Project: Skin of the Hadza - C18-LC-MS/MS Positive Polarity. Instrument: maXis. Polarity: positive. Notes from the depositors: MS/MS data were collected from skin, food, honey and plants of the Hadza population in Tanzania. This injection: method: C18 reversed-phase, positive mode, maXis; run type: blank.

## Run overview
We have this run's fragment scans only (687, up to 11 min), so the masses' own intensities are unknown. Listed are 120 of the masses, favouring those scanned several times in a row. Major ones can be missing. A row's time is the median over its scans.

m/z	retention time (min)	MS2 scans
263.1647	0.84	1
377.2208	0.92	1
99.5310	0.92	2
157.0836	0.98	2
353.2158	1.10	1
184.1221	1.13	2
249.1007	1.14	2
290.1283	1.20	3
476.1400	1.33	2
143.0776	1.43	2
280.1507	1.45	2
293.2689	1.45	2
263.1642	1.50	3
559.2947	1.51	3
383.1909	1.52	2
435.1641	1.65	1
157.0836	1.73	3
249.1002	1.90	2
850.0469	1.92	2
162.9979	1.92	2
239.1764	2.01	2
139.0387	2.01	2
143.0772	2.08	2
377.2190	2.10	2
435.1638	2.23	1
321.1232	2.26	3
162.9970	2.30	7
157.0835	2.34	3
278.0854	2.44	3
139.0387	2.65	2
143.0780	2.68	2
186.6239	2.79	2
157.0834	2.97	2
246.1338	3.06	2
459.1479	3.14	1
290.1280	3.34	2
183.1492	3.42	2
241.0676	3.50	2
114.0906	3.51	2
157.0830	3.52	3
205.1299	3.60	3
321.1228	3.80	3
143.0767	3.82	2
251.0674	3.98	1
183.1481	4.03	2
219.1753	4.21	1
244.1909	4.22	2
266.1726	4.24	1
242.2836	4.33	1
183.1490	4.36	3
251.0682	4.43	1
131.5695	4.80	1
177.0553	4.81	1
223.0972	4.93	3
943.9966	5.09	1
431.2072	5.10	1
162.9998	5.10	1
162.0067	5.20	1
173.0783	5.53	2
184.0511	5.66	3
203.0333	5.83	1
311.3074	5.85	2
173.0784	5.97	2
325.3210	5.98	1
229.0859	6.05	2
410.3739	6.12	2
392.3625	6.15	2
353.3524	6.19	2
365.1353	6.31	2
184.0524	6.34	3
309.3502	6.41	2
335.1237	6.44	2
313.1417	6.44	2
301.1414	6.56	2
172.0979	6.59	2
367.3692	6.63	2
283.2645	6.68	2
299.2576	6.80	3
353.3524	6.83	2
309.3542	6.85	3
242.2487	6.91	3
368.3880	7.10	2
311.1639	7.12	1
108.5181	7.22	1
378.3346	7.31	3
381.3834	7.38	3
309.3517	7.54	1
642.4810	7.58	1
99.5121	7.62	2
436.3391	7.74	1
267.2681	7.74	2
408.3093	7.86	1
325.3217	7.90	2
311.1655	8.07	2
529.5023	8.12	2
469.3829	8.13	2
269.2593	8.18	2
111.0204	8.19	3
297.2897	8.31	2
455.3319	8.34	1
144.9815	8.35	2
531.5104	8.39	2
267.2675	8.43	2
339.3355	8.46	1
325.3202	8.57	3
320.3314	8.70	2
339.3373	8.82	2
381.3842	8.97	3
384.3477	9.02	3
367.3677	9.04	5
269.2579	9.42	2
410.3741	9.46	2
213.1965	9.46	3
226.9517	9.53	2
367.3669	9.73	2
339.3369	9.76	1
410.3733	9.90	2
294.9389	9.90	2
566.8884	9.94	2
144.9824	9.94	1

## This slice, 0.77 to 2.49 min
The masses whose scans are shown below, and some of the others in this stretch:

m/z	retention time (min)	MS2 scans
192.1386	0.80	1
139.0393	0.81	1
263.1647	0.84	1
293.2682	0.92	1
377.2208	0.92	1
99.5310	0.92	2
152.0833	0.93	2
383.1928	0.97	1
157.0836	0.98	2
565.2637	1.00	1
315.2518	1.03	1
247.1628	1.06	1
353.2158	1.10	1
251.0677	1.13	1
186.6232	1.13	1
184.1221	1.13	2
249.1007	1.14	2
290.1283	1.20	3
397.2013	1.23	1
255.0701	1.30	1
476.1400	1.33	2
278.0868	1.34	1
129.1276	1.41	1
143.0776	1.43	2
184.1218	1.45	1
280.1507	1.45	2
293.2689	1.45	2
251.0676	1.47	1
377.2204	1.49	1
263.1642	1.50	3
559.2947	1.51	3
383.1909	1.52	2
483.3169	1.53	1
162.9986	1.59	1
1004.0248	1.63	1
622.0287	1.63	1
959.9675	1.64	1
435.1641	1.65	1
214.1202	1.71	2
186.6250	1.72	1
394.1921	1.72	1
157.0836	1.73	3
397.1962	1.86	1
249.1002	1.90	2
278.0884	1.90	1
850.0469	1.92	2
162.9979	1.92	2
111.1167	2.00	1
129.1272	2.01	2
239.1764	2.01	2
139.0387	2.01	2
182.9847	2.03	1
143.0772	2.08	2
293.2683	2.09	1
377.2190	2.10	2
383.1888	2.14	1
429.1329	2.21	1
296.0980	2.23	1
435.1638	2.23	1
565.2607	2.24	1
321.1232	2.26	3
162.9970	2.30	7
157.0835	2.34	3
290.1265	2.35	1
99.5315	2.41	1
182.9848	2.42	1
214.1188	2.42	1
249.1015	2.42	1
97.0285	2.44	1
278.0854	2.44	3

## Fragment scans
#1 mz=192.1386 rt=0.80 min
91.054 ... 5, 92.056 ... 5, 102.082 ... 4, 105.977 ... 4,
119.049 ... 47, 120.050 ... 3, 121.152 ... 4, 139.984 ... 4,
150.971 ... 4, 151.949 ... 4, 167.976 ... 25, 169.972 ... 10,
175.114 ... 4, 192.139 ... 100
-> Ion formula C12H18NO+; adduct and structure open.
Peak assignments: 192.139 C12H18NO+ precursor; 119.049 C8H7O+ loss of C4H11N; 91.054 C7H7+

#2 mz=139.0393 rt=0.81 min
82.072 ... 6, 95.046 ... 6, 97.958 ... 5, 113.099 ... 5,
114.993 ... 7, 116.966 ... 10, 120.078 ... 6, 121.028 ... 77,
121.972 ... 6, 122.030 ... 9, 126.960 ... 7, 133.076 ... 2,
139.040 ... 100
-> C7H7O3+; most likely C7H6O3 as [M+H]+. No structure assigned.
Peak assignments: 139.040 C7H7O3+ precursor; 121.028 C7H5O2+ loss of H2O
Possible structures for C7H6O3 [M+H]+ (probability): 24% Salicylic acid, O=C(O)c1ccccc1O; 76% none of these

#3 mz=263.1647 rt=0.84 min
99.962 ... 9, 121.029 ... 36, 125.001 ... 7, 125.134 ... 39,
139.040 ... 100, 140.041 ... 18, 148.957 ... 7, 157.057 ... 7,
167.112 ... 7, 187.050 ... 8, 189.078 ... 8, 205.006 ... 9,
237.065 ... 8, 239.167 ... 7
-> C16H23O3+; most likely C16H22O3 as [M+H]+. No structure assigned.
Peak assignments: 139.040 C7H7O3+; 125.134 C9H17+; 121.029 C7H5O2+
Possible structures for C16H22O3 [M+H]+ (probability): 14% [(E)-non-5-enyl] 4-hydroxybenzoate, CCCC=CCCCCOC(=O)c1ccc(O)cc1; 10% non-8-enyl 4-hydroxybenzoate, C=CCCCCCCCOC(=O)c1ccc(O)cc1; 7% [(E)-non-7-enyl] 4-hydroxybenzoate, CC=CCCCCCCOC(=O)c1ccc(O)cc1; 69% none of these

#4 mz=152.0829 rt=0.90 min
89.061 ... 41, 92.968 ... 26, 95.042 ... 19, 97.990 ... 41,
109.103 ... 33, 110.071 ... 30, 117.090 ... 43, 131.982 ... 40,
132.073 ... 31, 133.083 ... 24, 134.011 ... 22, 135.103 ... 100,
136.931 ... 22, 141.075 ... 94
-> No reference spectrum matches. No confident formula. Low-mass fragments fit 89.061 C4H9O2+. Commonly read as 89.061 (polyethylene glycol unit), though other structures fit.

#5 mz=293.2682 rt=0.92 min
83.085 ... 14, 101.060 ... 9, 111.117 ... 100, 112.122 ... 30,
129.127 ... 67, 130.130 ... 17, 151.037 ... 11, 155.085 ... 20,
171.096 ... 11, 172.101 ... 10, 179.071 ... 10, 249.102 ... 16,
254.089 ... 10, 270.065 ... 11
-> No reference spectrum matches. No confident formula. Low-mass fragments fit 83.085 C6H11+.

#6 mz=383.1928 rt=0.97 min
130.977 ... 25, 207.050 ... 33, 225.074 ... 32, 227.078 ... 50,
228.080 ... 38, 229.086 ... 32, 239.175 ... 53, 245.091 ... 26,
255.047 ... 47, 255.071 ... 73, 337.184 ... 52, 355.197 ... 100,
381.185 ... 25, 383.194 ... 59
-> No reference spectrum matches. No confident formula. Precursor loses CO to 355.197.

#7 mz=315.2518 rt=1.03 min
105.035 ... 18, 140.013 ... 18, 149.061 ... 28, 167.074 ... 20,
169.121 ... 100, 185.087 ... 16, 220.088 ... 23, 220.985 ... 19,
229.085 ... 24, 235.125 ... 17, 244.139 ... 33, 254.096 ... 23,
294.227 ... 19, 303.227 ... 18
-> Ion formula probably C18H35O4+. The call may need more than this one scan. Some main peaks are unassigned, so the spectrum may be mixed.

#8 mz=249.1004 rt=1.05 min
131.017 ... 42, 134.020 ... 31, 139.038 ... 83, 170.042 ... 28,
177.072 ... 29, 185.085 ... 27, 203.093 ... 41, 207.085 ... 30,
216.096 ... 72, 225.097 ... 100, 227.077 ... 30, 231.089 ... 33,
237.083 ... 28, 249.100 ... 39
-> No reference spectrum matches. No confident formula. Precursor loses H2O to 231.089, CH2O2 + H2O to 185.085.

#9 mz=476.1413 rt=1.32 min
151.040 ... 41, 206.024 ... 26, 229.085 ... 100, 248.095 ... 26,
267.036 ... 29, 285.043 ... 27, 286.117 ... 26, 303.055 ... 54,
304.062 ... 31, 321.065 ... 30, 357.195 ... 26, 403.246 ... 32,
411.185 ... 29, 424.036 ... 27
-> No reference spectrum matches. No confident formula.

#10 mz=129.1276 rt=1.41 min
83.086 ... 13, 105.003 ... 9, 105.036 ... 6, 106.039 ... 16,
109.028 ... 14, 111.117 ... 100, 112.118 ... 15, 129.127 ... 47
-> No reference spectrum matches. Tentative formulas, best first: C8H17O+, score 0.74. The first would be C8H16O as [M+H]+. Assuming C8H17O+: peaks explained: 111.117 C8H15+, 83.086 C6H11+. Precursor loses H2O to 111.117, C2H6O to 83.086.

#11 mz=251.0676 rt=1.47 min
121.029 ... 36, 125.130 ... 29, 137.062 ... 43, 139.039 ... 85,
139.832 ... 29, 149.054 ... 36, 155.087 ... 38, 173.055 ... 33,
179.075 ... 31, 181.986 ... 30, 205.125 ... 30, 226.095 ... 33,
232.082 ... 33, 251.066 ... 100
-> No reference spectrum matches. No confident formula. Low-mass fragments fit 173.055 C6H9N2O4+, 155.087 C12H11+.

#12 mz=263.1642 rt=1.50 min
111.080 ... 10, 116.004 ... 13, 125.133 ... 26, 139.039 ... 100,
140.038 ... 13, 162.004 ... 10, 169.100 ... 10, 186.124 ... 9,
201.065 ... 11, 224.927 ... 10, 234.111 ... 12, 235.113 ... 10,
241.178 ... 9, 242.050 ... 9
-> C16H23O3+; most likely C16H22O3 as [M+H]+. No structure assigned.
Peak assignments: 139.039 C7H7O3+; 125.133 C9H17+; 111.080 C7H11O+
Possible structures for C16H22O3 [M+H]+ (probability): 6% Homosalate, CC1CC(OC(=O)c2ccccc2O)CC(C)(C)C1; 4% [(E)-non-2-enyl] 4-hydroxybenzoate, CCCCCCC=CCOC(=O)c1ccc(O)cc1; 90% none of these

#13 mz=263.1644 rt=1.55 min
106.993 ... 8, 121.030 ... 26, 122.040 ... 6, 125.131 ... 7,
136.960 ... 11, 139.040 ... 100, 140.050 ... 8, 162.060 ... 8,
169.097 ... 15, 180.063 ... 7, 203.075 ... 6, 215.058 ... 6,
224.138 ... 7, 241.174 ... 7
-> C16H23O3+; most likely C16H22O3 as [M+H]+. No structure assigned.
Peak assignments: 139.040 C7H7O3+; 121.030 C7H5O2+
Possible structures for C16H22O3 [M+H]+ (probability): 19% Homosalate, CC1CC(OC(=O)c2ccccc2O)CC(C)(C)C1; 81% none of these

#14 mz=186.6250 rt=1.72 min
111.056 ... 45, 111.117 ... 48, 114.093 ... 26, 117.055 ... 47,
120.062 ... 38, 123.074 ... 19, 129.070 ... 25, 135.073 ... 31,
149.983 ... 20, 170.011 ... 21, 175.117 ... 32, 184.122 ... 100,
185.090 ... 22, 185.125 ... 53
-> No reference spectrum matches. No confident formula.

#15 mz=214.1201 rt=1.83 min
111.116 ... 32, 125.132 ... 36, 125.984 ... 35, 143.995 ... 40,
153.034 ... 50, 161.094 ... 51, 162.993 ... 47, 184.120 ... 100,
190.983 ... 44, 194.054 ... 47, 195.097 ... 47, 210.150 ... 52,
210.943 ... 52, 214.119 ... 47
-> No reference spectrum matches. No confident formula. Low-mass fragments fit 111.116 C8H15+.

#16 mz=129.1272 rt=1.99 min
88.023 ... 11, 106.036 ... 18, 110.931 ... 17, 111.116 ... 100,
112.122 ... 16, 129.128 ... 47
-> C8H17O+; most likely C8H16O as [M+H]+. No structure assigned.
Peak assignments: 129.128 C8H17O+ precursor; 111.116 C8H15+ loss of H2O
Possible structures for C8H16O [M+H]+ (probability): 25% 2,5-diethyloxolane, CCC1CCC(CC)O1; 75% none of these

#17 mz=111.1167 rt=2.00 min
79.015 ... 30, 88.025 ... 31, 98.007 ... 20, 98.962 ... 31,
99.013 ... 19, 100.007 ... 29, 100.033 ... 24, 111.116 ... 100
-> Ion formula probably C8H15+. Another ion of the same compound would help confirm this. Some main peaks are unassigned, so the spectrum may be mixed.

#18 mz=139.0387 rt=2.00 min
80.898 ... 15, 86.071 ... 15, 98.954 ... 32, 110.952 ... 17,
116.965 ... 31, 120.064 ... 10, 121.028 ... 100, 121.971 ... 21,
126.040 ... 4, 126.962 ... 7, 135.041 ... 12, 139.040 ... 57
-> C7H7O3+; most likely C7H6O3 as [M+H]+. No structure assigned.

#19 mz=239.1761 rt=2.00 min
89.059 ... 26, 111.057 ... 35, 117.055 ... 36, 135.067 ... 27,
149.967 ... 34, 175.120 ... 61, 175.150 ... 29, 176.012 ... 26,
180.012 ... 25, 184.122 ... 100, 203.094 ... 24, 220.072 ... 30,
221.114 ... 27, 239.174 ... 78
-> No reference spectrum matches. No confident formula. Low-mass fragments fit 89.059 C4H9O2+. Commonly read as 89.059 (polyethylene glycol unit), though other structures fit.

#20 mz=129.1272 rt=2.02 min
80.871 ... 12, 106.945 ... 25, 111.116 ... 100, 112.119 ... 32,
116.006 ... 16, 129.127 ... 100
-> Ion formula probably C8H17O+. This scan alone may not settle the call.

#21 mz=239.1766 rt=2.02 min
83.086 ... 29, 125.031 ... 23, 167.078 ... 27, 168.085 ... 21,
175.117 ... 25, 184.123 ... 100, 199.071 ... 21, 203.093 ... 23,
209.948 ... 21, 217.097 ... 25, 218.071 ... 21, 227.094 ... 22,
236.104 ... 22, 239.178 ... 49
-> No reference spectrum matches. No confident formula. Low-mass fragments fit 83.086 C6H11+.

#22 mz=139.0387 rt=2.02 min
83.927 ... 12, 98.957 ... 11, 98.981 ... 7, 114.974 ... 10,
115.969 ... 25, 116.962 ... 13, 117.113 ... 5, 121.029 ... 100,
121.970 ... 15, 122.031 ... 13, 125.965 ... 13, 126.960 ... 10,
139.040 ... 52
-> C7H7O3+; most likely C7H6O3 as [M+H]+. No structure assigned.

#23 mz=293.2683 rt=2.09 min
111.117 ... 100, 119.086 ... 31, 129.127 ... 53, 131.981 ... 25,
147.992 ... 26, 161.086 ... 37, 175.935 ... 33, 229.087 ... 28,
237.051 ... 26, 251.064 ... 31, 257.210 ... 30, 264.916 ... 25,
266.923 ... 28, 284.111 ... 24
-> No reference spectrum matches. No confident formula.

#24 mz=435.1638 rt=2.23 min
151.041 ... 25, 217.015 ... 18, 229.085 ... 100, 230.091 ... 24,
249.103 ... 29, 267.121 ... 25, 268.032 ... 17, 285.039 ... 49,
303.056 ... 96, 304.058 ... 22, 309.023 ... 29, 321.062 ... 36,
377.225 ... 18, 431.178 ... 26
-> Ion formula probably C21H24N4NaO5+.
Peak assignments: 268.032 C11H7N3NaO4+
Possible structures for C21H24N4O5 [M+Na]+ (probability): 38% CCOCCCn1c(=NC(C)=O)c(C(=O)OCC)cc2c(=O)n3ccccc3nc21; 62% none of these

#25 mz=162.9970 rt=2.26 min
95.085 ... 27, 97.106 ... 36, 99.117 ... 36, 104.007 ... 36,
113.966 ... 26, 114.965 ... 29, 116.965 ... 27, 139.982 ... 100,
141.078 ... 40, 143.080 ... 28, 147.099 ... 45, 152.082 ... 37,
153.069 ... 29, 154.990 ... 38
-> Reads as inorganic or metal-containing ion. This scan alone may not settle the call.

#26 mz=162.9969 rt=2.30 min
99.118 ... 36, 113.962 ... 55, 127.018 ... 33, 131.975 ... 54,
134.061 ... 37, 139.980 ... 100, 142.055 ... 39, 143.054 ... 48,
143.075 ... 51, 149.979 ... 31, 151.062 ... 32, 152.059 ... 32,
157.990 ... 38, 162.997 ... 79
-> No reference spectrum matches. No confident formula.

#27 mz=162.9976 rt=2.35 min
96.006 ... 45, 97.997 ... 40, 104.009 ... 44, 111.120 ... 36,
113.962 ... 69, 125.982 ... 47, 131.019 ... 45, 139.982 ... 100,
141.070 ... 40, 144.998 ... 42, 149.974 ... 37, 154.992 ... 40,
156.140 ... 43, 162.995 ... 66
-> Reads as inorganic or metal-containing ion. This scan alone may not settle the call.

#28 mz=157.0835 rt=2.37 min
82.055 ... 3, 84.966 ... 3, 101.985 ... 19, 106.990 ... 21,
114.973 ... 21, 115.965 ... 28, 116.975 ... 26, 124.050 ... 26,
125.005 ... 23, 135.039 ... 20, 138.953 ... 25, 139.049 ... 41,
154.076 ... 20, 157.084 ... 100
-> Ion formula probably C6H14NaO3+. The call may need more than this one scan. Some main peaks are unassigned, so the spectrum may be mixed.

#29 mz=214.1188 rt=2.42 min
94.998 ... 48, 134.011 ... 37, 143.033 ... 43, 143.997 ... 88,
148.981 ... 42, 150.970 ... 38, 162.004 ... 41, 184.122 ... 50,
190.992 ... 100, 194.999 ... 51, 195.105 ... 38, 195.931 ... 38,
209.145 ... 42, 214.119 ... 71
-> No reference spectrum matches. No confident formula.

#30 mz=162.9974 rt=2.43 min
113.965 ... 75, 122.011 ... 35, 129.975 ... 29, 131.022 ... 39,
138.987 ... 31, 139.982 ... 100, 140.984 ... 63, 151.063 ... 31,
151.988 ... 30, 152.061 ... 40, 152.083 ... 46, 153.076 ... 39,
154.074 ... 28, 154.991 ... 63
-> Reads as inorganic or metal-containing ion. This scan alone may not settle the call.

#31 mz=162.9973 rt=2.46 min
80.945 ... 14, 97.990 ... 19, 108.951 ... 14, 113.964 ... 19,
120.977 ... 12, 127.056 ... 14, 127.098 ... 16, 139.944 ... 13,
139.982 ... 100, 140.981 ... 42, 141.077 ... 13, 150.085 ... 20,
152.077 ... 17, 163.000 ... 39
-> Reads as inorganic or metal-containing ion. This scan alone may not settle the call.

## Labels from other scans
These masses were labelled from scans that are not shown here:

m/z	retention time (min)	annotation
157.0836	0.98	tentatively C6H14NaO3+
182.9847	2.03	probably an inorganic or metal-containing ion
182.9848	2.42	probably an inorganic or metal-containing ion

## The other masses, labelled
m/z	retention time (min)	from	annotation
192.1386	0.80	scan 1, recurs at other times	C12H18NO+ (perhaps background, or a peak's tail)
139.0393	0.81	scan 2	probably C7H6O3 [M+H]+
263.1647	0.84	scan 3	probably C16H22O3 [M+H]+
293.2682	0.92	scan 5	unknown
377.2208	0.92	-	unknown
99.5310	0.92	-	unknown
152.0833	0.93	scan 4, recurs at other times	unknown (perhaps background, or a peak's tail)
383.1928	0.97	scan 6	unknown
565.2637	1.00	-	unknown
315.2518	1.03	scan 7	tentatively C18H35O4+ (the spectrum may be mixed)
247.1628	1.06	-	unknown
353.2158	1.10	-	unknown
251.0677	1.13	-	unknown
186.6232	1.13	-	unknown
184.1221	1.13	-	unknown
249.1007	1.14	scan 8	unknown
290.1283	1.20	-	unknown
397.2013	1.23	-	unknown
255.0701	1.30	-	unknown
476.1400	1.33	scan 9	unknown
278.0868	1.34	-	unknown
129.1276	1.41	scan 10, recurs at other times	unknown (perhaps background, or a peak's tail)
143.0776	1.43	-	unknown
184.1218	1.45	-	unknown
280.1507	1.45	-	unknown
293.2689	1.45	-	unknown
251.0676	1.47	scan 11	unknown
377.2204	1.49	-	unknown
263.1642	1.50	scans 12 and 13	probably C16H22O3 [M+H]+
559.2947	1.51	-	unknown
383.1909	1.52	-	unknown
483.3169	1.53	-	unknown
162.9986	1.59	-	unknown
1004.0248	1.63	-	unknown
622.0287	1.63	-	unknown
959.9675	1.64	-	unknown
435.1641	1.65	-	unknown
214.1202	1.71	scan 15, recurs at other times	unknown (perhaps background, or a peak's tail)
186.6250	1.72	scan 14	unknown
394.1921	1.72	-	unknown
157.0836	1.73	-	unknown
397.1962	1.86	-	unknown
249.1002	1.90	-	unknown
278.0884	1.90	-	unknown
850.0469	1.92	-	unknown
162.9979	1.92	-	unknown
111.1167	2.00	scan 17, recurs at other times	tentatively C8H15+ (the spectrum may be mixed) (perhaps background, or a peak's tail)
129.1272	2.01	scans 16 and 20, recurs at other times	probably C8H16O [M+H]+ (perhaps background, or a peak's tail)
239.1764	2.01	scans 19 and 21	unknown
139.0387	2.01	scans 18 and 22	probably C7H6O3 [M+H]+
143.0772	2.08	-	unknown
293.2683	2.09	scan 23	unknown
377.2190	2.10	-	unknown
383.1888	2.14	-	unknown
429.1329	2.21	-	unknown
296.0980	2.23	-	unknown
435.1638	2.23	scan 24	tentatively C21H24N4NaO5+
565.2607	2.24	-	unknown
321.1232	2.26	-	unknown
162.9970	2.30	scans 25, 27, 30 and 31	probably an inorganic or metal-containing ion
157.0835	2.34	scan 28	tentatively C6H14NaO3+ (the spectrum may be mixed)
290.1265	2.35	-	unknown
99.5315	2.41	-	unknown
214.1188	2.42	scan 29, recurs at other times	unknown (perhaps background, or a peak's tail)
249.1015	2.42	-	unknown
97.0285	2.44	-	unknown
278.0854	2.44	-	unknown